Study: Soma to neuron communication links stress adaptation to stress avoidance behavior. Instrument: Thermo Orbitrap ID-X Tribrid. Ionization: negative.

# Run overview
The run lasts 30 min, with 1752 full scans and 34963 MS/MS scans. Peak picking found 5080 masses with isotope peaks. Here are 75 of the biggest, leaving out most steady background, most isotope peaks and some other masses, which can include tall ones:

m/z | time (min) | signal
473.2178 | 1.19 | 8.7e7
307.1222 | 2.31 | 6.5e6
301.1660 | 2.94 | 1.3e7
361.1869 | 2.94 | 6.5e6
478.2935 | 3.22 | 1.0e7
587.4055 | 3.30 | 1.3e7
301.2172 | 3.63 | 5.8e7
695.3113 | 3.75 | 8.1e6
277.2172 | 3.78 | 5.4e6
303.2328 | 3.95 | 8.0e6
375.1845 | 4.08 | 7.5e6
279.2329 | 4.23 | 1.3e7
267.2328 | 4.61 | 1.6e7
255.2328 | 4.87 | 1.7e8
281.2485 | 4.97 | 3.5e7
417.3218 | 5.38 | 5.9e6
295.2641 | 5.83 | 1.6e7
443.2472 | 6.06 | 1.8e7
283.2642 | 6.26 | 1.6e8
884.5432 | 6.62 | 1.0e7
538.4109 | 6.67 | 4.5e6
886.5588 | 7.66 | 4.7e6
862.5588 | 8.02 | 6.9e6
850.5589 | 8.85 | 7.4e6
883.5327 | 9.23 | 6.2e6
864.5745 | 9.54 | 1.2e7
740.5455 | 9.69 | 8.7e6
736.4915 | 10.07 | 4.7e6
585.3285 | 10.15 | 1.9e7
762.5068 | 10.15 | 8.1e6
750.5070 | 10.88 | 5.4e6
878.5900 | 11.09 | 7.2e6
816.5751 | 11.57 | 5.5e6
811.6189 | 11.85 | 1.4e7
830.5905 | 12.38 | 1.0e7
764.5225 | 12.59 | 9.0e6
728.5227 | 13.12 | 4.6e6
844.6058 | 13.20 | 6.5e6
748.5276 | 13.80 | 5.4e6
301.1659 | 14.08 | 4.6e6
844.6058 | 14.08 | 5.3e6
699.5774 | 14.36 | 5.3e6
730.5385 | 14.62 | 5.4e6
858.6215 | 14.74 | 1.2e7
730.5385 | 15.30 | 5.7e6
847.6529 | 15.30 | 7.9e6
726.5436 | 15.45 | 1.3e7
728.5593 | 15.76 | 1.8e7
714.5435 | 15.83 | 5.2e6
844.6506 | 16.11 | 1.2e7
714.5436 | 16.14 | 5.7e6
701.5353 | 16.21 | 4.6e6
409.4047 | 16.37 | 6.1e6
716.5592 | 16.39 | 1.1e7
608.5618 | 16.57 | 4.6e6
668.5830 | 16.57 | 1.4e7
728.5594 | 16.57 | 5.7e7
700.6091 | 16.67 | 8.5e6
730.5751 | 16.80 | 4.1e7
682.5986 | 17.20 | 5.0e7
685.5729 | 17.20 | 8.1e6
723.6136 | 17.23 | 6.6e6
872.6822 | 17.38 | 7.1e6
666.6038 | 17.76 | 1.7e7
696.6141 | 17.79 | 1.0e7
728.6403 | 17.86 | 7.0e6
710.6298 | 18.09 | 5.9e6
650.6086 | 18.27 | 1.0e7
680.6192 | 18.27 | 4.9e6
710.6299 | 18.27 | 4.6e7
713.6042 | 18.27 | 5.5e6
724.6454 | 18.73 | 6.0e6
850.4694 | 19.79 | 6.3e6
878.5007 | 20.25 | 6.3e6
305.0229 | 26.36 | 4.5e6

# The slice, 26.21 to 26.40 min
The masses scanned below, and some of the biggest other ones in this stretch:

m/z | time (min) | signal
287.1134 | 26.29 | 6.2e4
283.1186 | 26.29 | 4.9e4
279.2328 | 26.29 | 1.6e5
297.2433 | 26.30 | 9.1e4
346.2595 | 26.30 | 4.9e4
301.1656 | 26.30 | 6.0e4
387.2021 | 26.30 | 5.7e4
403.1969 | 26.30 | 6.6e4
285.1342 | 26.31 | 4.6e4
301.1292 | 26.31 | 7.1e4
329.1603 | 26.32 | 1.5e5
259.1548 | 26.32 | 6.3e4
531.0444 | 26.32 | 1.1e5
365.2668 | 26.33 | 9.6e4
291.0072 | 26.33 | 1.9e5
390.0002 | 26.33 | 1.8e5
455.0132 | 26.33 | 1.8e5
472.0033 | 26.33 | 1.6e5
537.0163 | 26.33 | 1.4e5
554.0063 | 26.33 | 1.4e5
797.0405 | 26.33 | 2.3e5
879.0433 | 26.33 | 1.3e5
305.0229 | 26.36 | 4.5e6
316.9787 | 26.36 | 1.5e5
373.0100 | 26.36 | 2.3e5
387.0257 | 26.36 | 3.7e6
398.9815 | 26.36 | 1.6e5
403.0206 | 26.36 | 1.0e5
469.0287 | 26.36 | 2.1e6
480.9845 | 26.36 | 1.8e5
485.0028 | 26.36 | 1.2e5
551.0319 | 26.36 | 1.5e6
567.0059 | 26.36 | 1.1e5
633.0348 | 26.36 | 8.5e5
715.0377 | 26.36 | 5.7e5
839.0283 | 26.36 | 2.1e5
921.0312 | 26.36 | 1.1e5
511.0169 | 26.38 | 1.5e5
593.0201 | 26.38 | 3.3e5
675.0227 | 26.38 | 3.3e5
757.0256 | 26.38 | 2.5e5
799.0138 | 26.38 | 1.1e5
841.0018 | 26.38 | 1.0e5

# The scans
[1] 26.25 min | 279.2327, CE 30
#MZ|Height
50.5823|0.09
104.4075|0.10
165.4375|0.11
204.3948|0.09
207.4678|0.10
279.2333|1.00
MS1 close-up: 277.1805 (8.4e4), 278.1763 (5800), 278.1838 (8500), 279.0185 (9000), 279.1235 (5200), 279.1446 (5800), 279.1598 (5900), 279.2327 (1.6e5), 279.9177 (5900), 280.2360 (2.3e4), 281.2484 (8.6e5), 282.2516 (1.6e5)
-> Composition C18H31O2-; not identified further. A better scan would help confirm this.

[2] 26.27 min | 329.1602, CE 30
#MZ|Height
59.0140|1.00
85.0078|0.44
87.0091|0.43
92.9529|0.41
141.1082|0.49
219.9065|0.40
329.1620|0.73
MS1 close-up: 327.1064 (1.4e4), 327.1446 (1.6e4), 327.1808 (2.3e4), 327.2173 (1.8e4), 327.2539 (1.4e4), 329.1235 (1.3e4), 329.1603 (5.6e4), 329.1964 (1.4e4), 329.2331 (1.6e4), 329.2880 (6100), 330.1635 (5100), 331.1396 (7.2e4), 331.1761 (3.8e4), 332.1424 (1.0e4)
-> Ion formula probably C16H25O7-. A better scan would help confirm this.

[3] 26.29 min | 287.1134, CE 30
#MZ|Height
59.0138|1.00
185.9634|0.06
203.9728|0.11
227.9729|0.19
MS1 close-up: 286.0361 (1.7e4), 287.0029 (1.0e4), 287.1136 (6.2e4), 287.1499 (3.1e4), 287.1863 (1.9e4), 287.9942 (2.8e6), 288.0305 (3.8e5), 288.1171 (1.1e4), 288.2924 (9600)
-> Composition C13H19O7-; not identified further. A better scan would help confirm this. The spectrum may be mixed.
Fragment ions: m/z 59.0138 C2H3O2-

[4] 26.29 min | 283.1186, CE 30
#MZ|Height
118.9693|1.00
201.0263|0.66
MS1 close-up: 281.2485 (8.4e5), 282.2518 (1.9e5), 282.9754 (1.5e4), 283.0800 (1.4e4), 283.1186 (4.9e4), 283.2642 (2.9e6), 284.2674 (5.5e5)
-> Ion formula probably C14H19O6-. This ion alone may not settle the call. The spectrum may be mixed.

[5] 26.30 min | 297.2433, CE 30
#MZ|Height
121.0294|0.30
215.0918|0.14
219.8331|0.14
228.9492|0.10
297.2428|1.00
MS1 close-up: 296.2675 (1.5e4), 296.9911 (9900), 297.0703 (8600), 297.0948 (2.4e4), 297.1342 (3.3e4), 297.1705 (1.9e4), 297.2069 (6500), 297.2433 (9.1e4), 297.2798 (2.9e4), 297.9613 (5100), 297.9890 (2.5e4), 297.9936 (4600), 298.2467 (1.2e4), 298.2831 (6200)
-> Ion formula probably C18H33O3-. A better scan would help confirm this. The spectrum may be mixed.

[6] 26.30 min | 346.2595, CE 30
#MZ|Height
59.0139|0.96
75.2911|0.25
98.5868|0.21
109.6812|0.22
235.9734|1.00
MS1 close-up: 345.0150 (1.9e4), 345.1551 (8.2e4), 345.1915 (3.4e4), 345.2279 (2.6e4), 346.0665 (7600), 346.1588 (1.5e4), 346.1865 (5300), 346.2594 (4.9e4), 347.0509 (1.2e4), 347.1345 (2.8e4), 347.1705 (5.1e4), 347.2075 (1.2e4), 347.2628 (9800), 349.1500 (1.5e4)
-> Ion formula probably C18H36NO5-. Some main peaks are unassigned, so the spectrum may be mixed.

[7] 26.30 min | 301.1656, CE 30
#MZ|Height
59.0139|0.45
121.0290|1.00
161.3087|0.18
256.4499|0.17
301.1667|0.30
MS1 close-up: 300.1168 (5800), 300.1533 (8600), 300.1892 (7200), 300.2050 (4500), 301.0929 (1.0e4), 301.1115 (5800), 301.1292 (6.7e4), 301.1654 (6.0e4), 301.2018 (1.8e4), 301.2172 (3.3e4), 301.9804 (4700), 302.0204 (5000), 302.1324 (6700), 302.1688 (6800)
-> Composition C15H25O6-; not identified further. The spectrum may be mixed.
Fragment ions: m/z 59.0139 C2H3O2-; m/z 121.0290 C7H5O2-; m/z 301.1667 C15H25O6- precursor

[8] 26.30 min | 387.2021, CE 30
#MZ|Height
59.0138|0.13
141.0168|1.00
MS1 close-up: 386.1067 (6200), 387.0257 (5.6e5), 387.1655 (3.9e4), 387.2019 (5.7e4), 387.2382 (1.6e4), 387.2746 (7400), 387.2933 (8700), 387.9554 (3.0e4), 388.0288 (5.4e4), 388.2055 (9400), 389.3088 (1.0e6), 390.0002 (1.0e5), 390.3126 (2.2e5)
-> Ion formula probably C19H31O8-. This ion alone may not settle the call. Some main peaks are unassigned, so the spectrum may be mixed. The spectrum may be mixed.

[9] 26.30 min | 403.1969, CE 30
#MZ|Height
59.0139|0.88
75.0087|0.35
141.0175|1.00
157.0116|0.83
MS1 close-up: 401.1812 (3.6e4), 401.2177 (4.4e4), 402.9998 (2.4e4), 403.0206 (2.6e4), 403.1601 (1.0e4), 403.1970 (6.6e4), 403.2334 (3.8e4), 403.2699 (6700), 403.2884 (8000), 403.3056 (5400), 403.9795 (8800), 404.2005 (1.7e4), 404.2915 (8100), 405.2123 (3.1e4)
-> Ion formula probably C19H31O9-. This ion alone may not settle the call. Some main peaks are unassigned, so the spectrum may be mixed. The spectrum may be mixed.

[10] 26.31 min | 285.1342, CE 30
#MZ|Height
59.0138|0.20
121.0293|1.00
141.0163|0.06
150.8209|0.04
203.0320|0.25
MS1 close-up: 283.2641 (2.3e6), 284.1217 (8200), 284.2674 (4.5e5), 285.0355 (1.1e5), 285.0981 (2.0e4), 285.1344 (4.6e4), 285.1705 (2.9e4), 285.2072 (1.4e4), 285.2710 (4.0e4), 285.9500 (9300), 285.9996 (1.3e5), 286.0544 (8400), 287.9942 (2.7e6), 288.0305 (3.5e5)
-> Ion formula probably C14H21O6-. The spectrum may be mixed.
Fragment ions: m/z 59.0138 C2H3O2-; m/z 121.0293 C7H5O2- (loss of C7H16O4)

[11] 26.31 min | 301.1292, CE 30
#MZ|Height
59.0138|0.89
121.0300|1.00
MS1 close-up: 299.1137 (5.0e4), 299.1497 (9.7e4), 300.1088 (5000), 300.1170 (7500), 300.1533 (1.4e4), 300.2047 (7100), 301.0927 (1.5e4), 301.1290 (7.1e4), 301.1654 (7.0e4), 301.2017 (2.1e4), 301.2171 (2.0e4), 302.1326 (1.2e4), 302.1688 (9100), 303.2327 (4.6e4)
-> Ion formula probably C14H21O7-. The spectrum may be mixed.
Fragment ions: m/z 59.0138 C2H3O2-; m/z 121.0300 C7H5O2- (loss of C7H16O5)

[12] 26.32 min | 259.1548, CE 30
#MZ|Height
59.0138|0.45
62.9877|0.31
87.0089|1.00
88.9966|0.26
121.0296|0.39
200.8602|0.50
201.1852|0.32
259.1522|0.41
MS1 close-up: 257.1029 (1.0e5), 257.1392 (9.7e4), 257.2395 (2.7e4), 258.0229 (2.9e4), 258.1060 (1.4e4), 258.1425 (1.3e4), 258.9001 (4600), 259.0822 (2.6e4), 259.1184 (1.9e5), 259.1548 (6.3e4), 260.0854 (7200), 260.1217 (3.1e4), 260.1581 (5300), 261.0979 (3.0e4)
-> Ion formula probably C13H23O5-. The spectrum may be mixed.
Fragment ions: m/z 59.0138 C2H3O2-; m/z 87.0089 C3H3O3- (loss of C10H20O2); m/z 121.0296 C7H5O2-; m/z 259.1522 C13H23O5- precursor

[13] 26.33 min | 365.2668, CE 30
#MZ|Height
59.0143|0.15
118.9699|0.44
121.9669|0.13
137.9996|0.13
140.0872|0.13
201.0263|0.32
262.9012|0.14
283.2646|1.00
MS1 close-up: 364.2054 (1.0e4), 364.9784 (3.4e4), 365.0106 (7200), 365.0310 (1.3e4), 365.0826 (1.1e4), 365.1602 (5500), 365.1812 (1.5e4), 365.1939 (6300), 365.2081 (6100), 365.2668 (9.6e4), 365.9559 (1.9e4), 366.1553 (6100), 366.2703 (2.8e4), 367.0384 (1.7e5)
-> Ion formula probably C20H38NaO4-. This ion alone may not settle the call. Some main peaks are unassigned, so the spectrum may be mixed. The spectrum may be mixed.

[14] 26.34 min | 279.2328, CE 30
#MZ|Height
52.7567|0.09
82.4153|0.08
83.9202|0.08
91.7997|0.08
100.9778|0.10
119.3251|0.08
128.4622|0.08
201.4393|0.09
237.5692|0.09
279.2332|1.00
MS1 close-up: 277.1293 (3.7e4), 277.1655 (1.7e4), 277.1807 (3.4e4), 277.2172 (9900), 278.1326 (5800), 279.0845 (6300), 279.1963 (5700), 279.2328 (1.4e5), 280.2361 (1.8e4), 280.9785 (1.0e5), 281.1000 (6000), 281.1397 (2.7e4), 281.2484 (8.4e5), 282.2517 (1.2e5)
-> Composition C18H31O2-; not identified further. A better scan would help confirm this.

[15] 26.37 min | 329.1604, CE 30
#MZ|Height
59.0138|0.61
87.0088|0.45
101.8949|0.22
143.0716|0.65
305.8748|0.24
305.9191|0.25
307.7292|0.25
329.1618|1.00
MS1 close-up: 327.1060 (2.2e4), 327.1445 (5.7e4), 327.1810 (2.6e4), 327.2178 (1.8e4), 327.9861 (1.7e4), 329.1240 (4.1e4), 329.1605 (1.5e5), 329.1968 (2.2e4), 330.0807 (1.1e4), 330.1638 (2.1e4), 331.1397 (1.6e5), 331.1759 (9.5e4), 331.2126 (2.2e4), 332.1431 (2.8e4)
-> Ion formula probably C16H25O7-. A better scan would help confirm this.
Fragment ions: m/z 59.0138 C2H3O2-; m/z 87.0088 C3H3O3-; m/z 143.0716 C7H11O3- (loss of C9H14O4); m/z 329.1618 C16H25O7- precursor

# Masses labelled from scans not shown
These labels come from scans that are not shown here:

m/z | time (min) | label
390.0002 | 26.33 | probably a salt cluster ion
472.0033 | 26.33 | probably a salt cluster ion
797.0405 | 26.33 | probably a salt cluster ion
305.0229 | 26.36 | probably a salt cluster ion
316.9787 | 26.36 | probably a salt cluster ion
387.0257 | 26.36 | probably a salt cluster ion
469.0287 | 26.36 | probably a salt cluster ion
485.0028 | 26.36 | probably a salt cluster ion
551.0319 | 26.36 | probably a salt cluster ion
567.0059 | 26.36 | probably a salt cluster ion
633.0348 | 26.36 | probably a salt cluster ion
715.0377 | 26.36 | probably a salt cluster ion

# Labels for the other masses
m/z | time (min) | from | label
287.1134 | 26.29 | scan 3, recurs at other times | probably C13H19O7- (the spectrum may be mixed) (perhaps background, or a peak's tail)
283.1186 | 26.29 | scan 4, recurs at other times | tentatively C14H19O6- (the spectrum may be mixed) (perhaps background, or a peak's tail)
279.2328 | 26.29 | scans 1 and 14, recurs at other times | probably C18H31O2- (perhaps background, or a peak's tail)
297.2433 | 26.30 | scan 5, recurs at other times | tentatively C18H33O3- (the spectrum may be mixed) (perhaps background, or a peak's tail)
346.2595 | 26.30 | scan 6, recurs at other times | tentatively C18H36NO5- (the spectrum may be mixed) (perhaps background, or a peak's tail)
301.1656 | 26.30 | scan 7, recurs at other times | C15H25O6- (the spectrum may be mixed) (perhaps background, or a peak's tail)
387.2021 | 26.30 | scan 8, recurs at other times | tentatively C19H31O8- (the spectrum may be mixed) (perhaps background, or a peak's tail)
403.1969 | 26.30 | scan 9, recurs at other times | tentatively C19H31O9- (the spectrum may be mixed) (perhaps background, or a peak's tail)
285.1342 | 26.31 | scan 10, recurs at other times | tentatively C14H21O6- (the spectrum may be mixed) (perhaps background, or a peak's tail)
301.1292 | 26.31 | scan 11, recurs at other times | tentatively C14H21O7- (the spectrum may be mixed) (perhaps background, or a peak's tail)
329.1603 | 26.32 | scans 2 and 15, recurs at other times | tentatively C16H25O7- (perhaps background, or a peak's tail)
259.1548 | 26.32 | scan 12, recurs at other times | tentatively C13H23O5- (the spectrum may be mixed) (perhaps background, or a peak's tail)
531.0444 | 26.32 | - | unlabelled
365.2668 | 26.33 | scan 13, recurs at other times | tentatively C20H38NaO4- (the spectrum may be mixed) (perhaps background, or a peak's tail)
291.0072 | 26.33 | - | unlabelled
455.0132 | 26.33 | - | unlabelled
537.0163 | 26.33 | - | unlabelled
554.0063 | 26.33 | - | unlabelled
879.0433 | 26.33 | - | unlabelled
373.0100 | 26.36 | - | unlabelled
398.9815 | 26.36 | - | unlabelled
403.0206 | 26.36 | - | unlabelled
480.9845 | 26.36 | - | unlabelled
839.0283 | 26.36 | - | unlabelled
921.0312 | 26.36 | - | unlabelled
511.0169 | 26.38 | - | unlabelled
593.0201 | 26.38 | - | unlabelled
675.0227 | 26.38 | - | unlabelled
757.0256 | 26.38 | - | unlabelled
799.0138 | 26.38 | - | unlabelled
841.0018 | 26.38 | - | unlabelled